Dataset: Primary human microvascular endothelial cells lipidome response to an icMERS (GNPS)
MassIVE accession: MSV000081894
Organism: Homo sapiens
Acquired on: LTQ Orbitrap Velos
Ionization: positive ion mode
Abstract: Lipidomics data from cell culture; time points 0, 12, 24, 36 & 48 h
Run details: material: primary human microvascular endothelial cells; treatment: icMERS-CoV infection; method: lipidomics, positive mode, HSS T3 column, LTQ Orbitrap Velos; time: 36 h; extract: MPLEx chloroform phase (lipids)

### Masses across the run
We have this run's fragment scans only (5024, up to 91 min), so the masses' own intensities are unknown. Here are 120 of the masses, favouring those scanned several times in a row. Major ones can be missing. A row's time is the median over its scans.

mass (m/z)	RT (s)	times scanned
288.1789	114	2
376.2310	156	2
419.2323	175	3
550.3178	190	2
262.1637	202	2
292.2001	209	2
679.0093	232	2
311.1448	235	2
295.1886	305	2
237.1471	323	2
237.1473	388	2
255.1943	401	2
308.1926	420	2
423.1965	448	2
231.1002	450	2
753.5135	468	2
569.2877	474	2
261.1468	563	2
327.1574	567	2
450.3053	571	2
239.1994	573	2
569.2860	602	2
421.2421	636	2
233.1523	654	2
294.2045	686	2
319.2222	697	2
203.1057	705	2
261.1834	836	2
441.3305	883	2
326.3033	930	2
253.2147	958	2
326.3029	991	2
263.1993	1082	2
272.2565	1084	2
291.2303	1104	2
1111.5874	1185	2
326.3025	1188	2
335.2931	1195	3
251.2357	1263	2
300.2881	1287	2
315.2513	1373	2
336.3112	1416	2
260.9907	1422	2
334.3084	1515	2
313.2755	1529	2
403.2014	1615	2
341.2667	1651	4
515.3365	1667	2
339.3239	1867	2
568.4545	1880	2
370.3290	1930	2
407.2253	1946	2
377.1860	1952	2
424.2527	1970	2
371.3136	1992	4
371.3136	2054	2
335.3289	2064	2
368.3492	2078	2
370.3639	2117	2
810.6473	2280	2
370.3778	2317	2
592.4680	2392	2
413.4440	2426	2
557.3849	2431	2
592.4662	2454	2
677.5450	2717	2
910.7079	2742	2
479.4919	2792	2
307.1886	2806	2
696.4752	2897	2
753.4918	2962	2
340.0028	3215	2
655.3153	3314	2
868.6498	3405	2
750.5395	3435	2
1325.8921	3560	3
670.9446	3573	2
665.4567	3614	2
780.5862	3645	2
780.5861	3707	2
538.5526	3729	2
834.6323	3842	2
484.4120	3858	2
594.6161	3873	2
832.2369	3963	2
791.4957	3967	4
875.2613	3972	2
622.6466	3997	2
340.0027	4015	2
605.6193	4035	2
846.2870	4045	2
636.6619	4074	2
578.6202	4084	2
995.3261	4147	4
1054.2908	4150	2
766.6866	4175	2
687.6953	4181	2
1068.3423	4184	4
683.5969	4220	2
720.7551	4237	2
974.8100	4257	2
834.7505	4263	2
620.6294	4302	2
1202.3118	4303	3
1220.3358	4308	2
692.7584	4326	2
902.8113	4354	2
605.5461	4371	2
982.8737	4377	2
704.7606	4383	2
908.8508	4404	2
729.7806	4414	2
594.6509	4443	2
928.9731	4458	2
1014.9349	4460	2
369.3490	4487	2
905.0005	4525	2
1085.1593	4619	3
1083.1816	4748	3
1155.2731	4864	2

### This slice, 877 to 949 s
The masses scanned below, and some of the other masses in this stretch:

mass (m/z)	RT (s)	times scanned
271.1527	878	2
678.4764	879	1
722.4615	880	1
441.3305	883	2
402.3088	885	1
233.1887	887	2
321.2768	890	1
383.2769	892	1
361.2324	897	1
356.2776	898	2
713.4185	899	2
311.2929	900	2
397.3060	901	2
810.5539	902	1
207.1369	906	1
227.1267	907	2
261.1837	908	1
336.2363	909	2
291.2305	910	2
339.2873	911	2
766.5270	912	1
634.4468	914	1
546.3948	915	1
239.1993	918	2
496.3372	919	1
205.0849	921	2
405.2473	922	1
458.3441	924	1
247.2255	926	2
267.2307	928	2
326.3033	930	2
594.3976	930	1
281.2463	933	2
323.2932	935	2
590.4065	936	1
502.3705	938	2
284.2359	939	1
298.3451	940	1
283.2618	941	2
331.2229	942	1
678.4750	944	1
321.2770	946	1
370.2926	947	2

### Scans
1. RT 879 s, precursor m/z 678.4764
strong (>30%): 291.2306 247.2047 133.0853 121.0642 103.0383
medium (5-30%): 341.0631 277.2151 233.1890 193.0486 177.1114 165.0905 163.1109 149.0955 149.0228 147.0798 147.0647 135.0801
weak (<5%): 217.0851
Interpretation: Ion C35H68NO11+, likely [M+NH4]+ of C35H64O11; structure open.
Peak formulas, by exact mass: 103.0383 C4H7O3+; 121.0642 C8H9O+; 133.0853 C6H13O3+; 135.0801 C9H11O+; 147.0647 C6H11O4+; 147.0798 C10H11O+; 149.0228 C8H5O3+; 149.0955 C10H13O+; 163.1109 C11H15O+; 165.0905 C10H13O2+; 177.1114 C8H17O4+; 193.0486 C10H9O4+; 217.0851 C13H13O3+; 233.1890 C16H25O+; 247.2047 C17H27O+; 277.2151 C18H29O2+; 291.2306 C19H31O2+
Possible structures for C35H64O11 [M+NH4]+ (probability): 44% CCCCCCCCCc1ccc(OCCOCCOCCOCCOCCOCCOCCOCCOCCOCCO)cc1; 56% something else

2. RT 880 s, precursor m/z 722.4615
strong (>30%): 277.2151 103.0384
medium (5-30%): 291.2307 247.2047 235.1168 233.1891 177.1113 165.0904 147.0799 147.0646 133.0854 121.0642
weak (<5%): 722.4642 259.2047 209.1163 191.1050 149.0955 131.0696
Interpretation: [M+NH4]+ of C36H64O13; best candidate, uncertain: CC(C)(C)CC(C)(C)c1ccc(OCCOCCOCCOCCOCCOCCOCCOCCOCCOCCOCC(=O)O)cc1.
Peak formulas, by exact mass: 103.0384 C4H7O3+; 121.0642 C8H9O+; 133.0854 C6H13O3+; 147.0646 C6H11O4+; 147.0799 C10H11O+; 149.0955 C10H13O+; 165.0904 C10H13O2+; 177.1113 C8H17O4+; 209.1163 C12H17O3+; 233.1891 C16H25O+; 235.1168 C10H19O6+; 247.2047 C17H27O+; 277.2151 C18H29O2+; 291.2307 C19H31O2+; 722.4642 precursor
Possible structures for C36H64O13 [M+NH4]+ (probability): 54% CC(C)(C)CC(C)(C)c1ccc(OCCOCCOCCOCCOCCOCCOCCOCCOCCOCCOCC(=O)O)cc1; 14% CCCCCCCCc1ccc(OCCOCCOCCOCCOCCOCCOCCOCCOCCOCCOCC(=O)O)cc1; 32% something else

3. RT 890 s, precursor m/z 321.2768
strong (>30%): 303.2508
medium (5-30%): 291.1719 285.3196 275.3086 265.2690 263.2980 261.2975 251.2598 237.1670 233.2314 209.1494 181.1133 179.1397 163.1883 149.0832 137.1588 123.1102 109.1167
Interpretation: The ion is C21H37O2+. A better scan would help confirm this. Some main peaks are unassigned, so the spectrum may be mixed.

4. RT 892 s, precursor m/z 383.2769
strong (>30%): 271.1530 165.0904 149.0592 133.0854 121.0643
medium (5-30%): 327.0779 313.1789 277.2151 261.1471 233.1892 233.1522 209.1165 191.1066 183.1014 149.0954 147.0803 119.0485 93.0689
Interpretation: Likely Triton X-45(n=4), CC(C)(C)CC(C)(C)c1ccc(OCCOCCOCCOCCO)cc1 (C22H38O5, [M+H]+). Likely class: Benzene and substituted derivatives.
Peak formulas, by exact mass: 93.0689 C7H9+; 119.0485 C8H7O+; 121.0643 C8H9O+; 147.0803 C10H11O+; 149.0592 C9H9O2+; 149.0954 C10H13O+; 165.0904 C10H13O2+; 183.1014 C10H15O3+; 191.1066 C12H15O2+; 209.1165 C12H17O3+; 233.1892 C16H25O+ (*CCOc1ccc(C(C)(C)CC(C)(C)C)cc1); 271.1530 C14H23O5+ (*c1ccc(OCCOCCOCCOCCO)cc1); 277.2151 C18H29O2+ (*CCOCCOc1ccc(C(C)(C)CC(C)(C)C)cc1)
Possible structures for C22H38O5 [M+H]+ (probability): 75% Triton X-45(n=4), CC(C)(C)CC(C)(C)c1ccc(OCCOCCOCCOCCO)cc1; 25% something else

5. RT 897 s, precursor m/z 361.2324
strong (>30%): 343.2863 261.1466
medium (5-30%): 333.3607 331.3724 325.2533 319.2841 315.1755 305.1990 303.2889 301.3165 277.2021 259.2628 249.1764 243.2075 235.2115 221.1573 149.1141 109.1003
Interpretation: The ion is C20H34NaO4+. Another ion of the same compound would help confirm this.

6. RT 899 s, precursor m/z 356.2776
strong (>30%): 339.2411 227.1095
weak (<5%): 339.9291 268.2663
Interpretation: The ion is C20H38NO4+. A better scan would help confirm this. Some main peaks are unassigned, so the spectrum may be mixed.

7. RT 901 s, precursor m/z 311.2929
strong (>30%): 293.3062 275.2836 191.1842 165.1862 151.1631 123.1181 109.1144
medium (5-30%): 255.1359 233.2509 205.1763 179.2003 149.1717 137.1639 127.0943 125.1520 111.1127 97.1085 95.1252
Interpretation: Tentative composition C20H39O2+. Some main peaks are unassigned, so the spectrum may be mixed.

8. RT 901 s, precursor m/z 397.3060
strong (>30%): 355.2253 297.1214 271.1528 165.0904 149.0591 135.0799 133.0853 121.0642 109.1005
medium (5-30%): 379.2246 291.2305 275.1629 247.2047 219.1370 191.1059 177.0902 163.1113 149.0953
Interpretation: Fragments with one fitting formula: 163.1113 C11H15O+, 149.0953 C10H13O+, 135.0799 C9H11O+, 133.0853 C6H13O3+, 121.0642 C8H9O+, 109.1005 C8H13+. Possible markers: 133.0853 (polyethylene glycol unit). No confident formula. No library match.

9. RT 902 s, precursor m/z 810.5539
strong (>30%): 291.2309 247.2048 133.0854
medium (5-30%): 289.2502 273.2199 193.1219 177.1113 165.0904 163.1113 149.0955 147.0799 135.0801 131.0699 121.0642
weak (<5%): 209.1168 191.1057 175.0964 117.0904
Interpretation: [M+NH4]+ of C41H76O14; a weak lead is CCCCCCCCCc1ccc(OCCOCCOCCOCCOCCOCCOCCOCCOCCOCCOCCOCCOCCO)cc1 or something close to it.
Peak formulas, by exact mass: 117.0904 C6H13O2+; 121.0642 C8H9O+; 131.0699 C6H11O3+; 133.0854 C6H13O3+; 135.0801 C9H11O+; 147.0799 C10H11O+; 149.0955 C10H13O+; 163.1113 C11H15O+; 165.0904 C10H13O2+; 175.0964 C8H15O4+; 177.1113 C8H17O4+; 191.1057 C12H15O2+; 193.1219 C12H17O2+; 209.1168 C12H17O3+; 247.2048 C17H27O+; 273.2199 C19H29O+; 289.2502 C20H33O+; 291.2309 C19H31O2+
Possible structures for C41H76O14 [M+NH4]+ (probability): 38% CCCCCCCCCc1ccc(OCCOCCOCCOCCOCCOCCOCCOCCOCCOCCOCCOCCOCCO)cc1; 6% CCC(C)CCC(CC)c1ccc(OCCOCCOCCOCCOCCOCCOCCOCCOCCOCCOCCOCCOCCO)cc1; 5% CCCCCCC(C)(C)c1ccc(OCCOCCOCCOCCOCCOCCOCCOCCOCCOCCOCCOCCOCCO)cc1; 4% CCCCCC(C)(CC)c1ccc(OCCOCCOCCOCCOCCOCCOCCOCCOCCOCCOCCOCCOCCO)cc1; 47% something else

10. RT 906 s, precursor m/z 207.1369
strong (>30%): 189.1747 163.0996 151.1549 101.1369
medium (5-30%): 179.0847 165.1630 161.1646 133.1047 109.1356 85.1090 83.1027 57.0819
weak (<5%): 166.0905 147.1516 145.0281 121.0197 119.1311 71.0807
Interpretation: Tentative composition C13H19O2+. May be an in-source fragment. Some main peaks are unassigned, so the spectrum may be mixed.

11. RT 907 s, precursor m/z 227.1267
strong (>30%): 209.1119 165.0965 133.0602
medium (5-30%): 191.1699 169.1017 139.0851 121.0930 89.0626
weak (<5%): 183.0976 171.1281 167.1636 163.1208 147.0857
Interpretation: The ion is C12H19O4+. A better scan would help confirm this. Some main peaks are unassigned, so the spectrum may be mixed.

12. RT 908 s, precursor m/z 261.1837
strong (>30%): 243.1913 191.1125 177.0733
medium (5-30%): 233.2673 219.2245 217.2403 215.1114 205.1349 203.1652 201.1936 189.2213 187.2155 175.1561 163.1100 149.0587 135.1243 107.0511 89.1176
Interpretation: The ion is C17H25O2+. A better scan would help confirm this. Some main peaks are unassigned, so the spectrum may be mixed.

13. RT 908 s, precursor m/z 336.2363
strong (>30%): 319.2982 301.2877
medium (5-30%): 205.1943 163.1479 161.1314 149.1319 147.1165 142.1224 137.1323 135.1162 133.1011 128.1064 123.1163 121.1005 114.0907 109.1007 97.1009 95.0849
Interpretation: Fragments with one fitting formula: 163.1479 C12H19+, 161.1314 C12H17+, 149.1319 C11H17+, 147.1165 C11H15+, 142.1224 C8H16NO+, 137.1323 C10H17+, 135.1162 C10H15+, 133.1011 C10H13+, 128.1064 C7H14NO+, 123.1163 C9H15+, 121.1005 C9H13+, 114.0907 C6H12NO+, 109.1007 C8H13+, 97.1009 C7H13+, 95.0849 C7H11+. No confident formula. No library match.

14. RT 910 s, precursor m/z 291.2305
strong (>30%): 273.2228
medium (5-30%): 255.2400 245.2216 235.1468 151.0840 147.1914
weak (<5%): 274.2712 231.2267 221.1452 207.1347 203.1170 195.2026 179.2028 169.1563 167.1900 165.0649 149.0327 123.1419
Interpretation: Tentative composition C19H31O2+.

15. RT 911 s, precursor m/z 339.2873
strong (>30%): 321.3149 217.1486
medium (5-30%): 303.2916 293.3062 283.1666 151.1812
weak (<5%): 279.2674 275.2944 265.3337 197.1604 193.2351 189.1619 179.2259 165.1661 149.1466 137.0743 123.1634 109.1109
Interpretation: The ion is C21H39O3+. A better scan would help confirm this. Some main peaks are unassigned, so the spectrum may be mixed.

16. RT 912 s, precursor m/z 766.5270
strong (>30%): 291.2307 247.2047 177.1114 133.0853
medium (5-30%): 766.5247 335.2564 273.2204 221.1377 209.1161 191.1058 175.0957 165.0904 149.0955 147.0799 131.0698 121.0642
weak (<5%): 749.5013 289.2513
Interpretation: [M+NH4]+ of C39H72O13; a weak lead is CCCCCCCCCc1ccc(OCCOCCOCCOCCOCCOCCOCCOCCOCCOCCOCCOCCO)cc1 or something close to it. Likely class: Phenol ethers.
Peak formulas, by exact mass: 121.0642 C8H9O+; 131.0698 C6H11O3+; 133.0853 C6H13O3+; 147.0799 C10H11O+; 149.0955 C10H13O+; 165.0904 C10H13O2+; 175.0957 C8H15O4+; 177.1114 C8H17O4+; 191.1058 C12H15O2+; 209.1161 C12H17O3+; 221.1377 C10H21O5+; 247.2047 C17H27O+; 273.2204 C19H29O+; 289.2513 C20H33O+; 291.2307 C19H31O2+; 335.2564 C21H35O3+; 749.5013 C39H73O13+ (NH3 lost); 766.5247 precursor
Possible structures for C39H72O13 [M+NH4]+ (probability): 36% CCCCCCCCCc1ccc(OCCOCCOCCOCCOCCOCCOCCOCCOCCOCCOCCOCCO)cc1; 4% CCC(C)CCC(CC)c1ccc(OCCOCCOCCOCCOCCOCCOCCOCCOCCOCCOCCOCCO)cc1; 3% CCCCCCC(C)(C)c1ccc(OCCOCCOCCOCCOCCOCCOCCOCCOCCOCCOCCOCCO)cc1; 57% something else

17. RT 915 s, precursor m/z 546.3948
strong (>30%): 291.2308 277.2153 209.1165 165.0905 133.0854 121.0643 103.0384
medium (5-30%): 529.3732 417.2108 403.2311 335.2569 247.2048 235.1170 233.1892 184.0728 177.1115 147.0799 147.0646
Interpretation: [M+NH4]+ of C29H52O8; a weak lead is CCCCCCCCCc1ccc(OCCOCCOCCOCCOCCOCCOCCO)cc1 or something close to it.
Peak formulas, by exact mass: 103.0384 C4H7O3+; 121.0643 C8H9O+; 147.0646 C6H11O4+; 147.0799 C10H11O+; 165.0905 C10H13O2+; 209.1165 C12H17O3+; 233.1892 C16H25O+; 235.1170 C10H19O6+; 247.2048 C17H27O+; 277.2153 C18H29O2+; 291.2308 C19H31O2+; 403.2311 C20H35O8+; 529.3732 C29H53O8+ (NH3 lost)
Possible structures for C29H52O8 [M+NH4]+ (probability): 21% CCCCCCCCCc1ccc(OCCOCCOCCOCCOCCOCCOCCO)cc1; 17% CCCCCCC(C)(C)c1ccc(OCCOCCOCCOCCOCCOCCOCCO)cc1; 62% something else

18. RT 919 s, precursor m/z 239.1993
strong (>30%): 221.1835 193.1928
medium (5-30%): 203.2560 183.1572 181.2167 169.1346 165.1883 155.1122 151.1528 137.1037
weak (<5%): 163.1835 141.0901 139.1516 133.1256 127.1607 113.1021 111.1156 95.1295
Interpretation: Tentative composition C15H27O2+. Some main peaks are unassigned, so the spectrum may be mixed.

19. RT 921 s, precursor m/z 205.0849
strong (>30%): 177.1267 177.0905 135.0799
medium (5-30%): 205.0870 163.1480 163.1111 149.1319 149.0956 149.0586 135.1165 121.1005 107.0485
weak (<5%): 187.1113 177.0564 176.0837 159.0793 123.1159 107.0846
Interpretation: Tentative composition C12H13O3+.

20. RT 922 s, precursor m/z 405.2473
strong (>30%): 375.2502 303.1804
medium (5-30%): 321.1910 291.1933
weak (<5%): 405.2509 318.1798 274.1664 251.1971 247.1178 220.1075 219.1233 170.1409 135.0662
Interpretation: Formula candidates: C21H33N4O4+ 0.37. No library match.

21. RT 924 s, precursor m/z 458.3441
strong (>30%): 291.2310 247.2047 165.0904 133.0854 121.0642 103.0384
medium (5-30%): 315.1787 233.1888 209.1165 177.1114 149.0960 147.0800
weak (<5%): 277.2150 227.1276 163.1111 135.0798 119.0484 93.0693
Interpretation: [M+NH4]+ of C25H44O6; a weak lead is CCCCCCC(C)(C)c1ccc(OCCOCCOCCOCCOCCO)cc1 or something close to it. Likely class: Benzene and substituted derivatives.
Peak formulas, by exact mass: 103.0384 C4H7O3+; 121.0642 C8H9O+; 135.0798 C9H11O+; 147.0800 C10H11O+; 149.0960 C10H13O+; 163.1111 C11H15O+; 165.0904 C10H13O2+; 209.1165 C12H17O3+; 227.1276 C12H19O4+; 233.1888 C16H25O+; 247.2047 C17H27O+; 315.1787 C16H27O6+
Possible structures for C25H44O6 [M+NH4]+ (probability): 39% CCCCCCC(C)(C)c1ccc(OCCOCCOCCOCCOCCO)cc1; 16% CCCCCCCCCc1ccc(OCCOCCOCCOCCOCCO)cc1; 45% something else

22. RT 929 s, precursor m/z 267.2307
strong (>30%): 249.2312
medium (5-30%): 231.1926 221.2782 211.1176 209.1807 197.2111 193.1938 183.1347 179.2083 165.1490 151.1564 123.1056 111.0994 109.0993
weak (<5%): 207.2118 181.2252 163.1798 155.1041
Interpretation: The ion is C17H31O2+. A better scan would help confirm this. Some main peaks are unassigned, so the spectrum may be mixed.

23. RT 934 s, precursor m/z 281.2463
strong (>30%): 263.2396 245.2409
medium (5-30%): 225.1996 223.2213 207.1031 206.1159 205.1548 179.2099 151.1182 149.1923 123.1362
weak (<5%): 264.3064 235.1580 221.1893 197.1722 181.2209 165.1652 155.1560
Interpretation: Tentative composition C18H33O2+.

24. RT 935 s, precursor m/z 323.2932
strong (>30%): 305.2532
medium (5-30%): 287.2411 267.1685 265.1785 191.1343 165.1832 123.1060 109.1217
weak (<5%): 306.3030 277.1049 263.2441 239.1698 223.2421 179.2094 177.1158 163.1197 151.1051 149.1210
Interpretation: The ion is C21H39O2+. A better scan would help confirm this. Some main peaks are unassigned, so the spectrum may be mixed.

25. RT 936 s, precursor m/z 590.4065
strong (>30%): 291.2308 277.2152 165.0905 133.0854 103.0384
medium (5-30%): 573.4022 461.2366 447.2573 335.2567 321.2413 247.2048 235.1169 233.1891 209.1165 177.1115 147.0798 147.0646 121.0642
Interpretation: Fragments with one fitting formula: 147.0646 C6H11O4+, 133.0854 C6H13O3+, 121.0642 C8H9O+, 103.0384 C4H7O3+. Possible markers: 133.0854 (polyethylene glycol unit). Formula candidates: C31H60NO7S+ 0.40. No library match.

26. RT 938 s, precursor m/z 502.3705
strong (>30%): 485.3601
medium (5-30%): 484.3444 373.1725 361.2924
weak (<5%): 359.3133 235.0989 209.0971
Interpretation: The ion is C27H52NO7+. A better scan would help confirm this. Some main peaks are unassigned, so the spectrum may be mixed.

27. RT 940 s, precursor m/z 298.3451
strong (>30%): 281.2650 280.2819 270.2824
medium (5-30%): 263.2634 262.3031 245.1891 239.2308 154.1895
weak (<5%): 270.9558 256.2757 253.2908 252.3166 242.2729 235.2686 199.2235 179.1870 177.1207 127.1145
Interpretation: Tentative composition C20H44N+. Some main peaks are unassigned, so the spectrum may be mixed.

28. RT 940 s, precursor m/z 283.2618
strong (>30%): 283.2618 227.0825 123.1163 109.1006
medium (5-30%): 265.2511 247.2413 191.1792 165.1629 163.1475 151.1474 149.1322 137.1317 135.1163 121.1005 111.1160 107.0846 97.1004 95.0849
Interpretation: Ion C18H35O2+, likely [M+H]+ of C18H34O2; structure open.
Peak formulas, by exact mass: 95.0849 C7H11+; 97.1004 C7H13+; 107.0846 C8H11+; 109.1006 C8H13+; 111.1160 C8H15+; 121.1005 C9H13+; 123.1163 C9H15+; 135.1163 C10H15+; 137.1317 C10H17+; 149.1322 C11H17+; 151.1474 C11H19+; 165.1629 C12H21+; 247.2413 C18H31+ (2 H2O lost); 265.2511 C18H33O+ (H2O lost); 283.2618 precursor

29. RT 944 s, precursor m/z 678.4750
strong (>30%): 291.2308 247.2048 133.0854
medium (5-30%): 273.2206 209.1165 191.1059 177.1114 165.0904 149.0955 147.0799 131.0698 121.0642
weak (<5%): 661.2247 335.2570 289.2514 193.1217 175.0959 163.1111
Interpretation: [M+NH4]+ of C35H64O11; a weak lead is CCCCCCCCCc1ccc(OCCOCCOCCOCCOCCOCCOCCOCCOCCOCCO)cc1 or something close to it.
Peak formulas, by exact mass: 121.0642 C8H9O+; 131.0698 C6H11O3+; 133.0854 C6H13O3+; 147.0799 C10H11O+; 149.0955 C10H13O+; 163.1111 C11H15O+; 165.0904 C10H13O2+; 177.1114 C8H17O4+; 191.1059 C12H15O2+; 193.1217 C12H17O2+; 209.1165 C12H17O3+; 247.2048 C17H27O+; 273.2206 C19H29O+; 291.2308 C19H31O2+; 335.2570 C21H35O3+
Possible structures for C35H64O11 [M+NH4]+ (probability): 28% CCCCCCCCCc1ccc(OCCOCCOCCOCCOCCOCCOCCOCCOCCOCCO)cc1; 6% CC(C)CC(C)CC(C)c1ccc(OCCOCCOCCOCCOCCOCCOCCOCCOCCOCCO)cc1; 6% CCC(C)CCC(CC)c1ccc(OCCOCCOCCOCCOCCOCCOCCOCCOCCOCCO)cc1; 4% CCCCCCC(C)(C)c1ccc(OCCOCCOCCOCCOCCOCCOCCOCCOCCOCCO)cc1; 3% CC(C)CCCCCCc1ccc(OCCOCCOCCOCCOCCOCCOCCOCCOCCOCCO)cc1; 53% something else

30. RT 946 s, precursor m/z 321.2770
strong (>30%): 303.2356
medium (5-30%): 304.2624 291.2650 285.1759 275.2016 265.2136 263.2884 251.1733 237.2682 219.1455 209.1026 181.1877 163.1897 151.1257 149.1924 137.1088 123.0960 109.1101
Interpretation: Tentative composition C21H37O2+. Some main peaks are unassigned, so the spectrum may be mixed.

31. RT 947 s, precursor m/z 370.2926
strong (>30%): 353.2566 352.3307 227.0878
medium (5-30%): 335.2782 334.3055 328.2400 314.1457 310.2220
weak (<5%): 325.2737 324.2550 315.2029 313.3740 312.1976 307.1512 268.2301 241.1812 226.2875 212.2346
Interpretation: Tentative composition C21H40NO4+. A better scan would help confirm this. Some main peaks are unassigned, so the spectrum may be mixed.

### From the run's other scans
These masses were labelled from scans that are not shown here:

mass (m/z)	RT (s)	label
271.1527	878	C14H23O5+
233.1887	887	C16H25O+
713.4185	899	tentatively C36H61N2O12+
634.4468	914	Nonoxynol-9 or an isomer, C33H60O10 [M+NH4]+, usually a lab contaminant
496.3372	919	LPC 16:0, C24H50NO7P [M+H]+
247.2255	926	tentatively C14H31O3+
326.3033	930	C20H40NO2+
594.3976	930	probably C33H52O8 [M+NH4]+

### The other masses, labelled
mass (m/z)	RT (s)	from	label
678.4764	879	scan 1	probably C35H64O11 [M+NH4]+
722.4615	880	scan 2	tentatively CC(C)(C)CC(C)(C)c1ccc(OCCOCCOCCOCCOCCOCCOCCOCCOCCOCCOCC(=O)O)cc1, C36H64O13 [M+NH4]+, usually a lab contaminant
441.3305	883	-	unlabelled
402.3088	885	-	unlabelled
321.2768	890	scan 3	probably C21H37O2+ (the spectrum may be mixed)
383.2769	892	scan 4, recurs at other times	likely Triton X-45(n=4), C22H38O5 [M+H]+, usually a lab contaminant (perhaps background, or a peak's tail)
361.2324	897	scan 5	probably C20H34NaO4+
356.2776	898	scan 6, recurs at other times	probably C20H38NO4+ (the spectrum may be mixed) (perhaps background, or a peak's tail)
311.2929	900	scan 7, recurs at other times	tentatively C20H39O2+ (the spectrum may be mixed) (perhaps background, or a peak's tail)
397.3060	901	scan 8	unlabelled
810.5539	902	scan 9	tentatively CCCCCCCCCc1ccc(OCCOCCOCCOCCOCCOCCOCCOCCOCCOCCOCCOCCOCCO)cc1 or an isomer, C41H76O14 [M+NH4]+, usually a lab contaminant
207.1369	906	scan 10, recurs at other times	tentatively C13H19O2+ (the spectrum may be mixed) (perhaps background, or a peak's tail)
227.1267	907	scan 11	probably C12H19O4+ (the spectrum may be mixed)
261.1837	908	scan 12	probably C17H25O2+ (the spectrum may be mixed)
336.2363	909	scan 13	unlabelled
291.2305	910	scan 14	tentatively C19H31O2+
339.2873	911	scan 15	probably C21H39O3+ (the spectrum may be mixed)
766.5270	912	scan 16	tentatively CCCCCCCCCc1ccc(OCCOCCOCCOCCOCCOCCOCCOCCOCCOCCOCCOCCO)cc1 or an isomer, C39H72O13 [M+NH4]+, usually a lab contaminant
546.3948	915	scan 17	tentatively CCCCCCCCCc1ccc(OCCOCCOCCOCCOCCOCCOCCO)cc1 or an isomer, C29H52O8 [M+NH4]+, usually a lab contaminant
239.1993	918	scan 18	tentatively C15H27O2+ (the spectrum may be mixed)
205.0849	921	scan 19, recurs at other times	tentatively C12H13O3+ (perhaps background, or a peak's tail)
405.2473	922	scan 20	unlabelled
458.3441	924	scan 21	tentatively CCCCCCC(C)(C)c1ccc(OCCOCCOCCOCCOCCO)cc1 or an isomer, C25H44O6 [M+NH4]+, usually a lab contaminant
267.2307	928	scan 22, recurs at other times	probably C17H31O2+ (the spectrum may be mixed) (perhaps background, or a peak's tail)
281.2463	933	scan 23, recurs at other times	tentatively C18H33O2+ (perhaps background, or a peak's tail)
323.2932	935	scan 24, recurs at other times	probably C21H39O2+ (the spectrum may be mixed) (perhaps background, or a peak's tail)
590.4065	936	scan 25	unlabelled
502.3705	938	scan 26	probably C27H52NO7+ (the spectrum may be mixed), in a PEG-type series, so probably a contaminant
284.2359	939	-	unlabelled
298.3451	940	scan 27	tentatively C20H44N+ (the spectrum may be mixed)
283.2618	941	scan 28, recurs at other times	probably C18H34O2 [M+H]+ (perhaps background, or a peak's tail)
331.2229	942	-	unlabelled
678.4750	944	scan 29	tentatively CCCCCCCCCc1ccc(OCCOCCOCCOCCOCCOCCOCCOCCOCCOCCO)cc1 or an isomer, C35H64O11 [M+NH4]+, usually a lab contaminant
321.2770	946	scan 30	tentatively C21H37O2+ (the spectrum may be mixed)
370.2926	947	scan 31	tentatively C21H40NO4+ (the spectrum may be mixed), in a PEG-type series, so probably a contaminant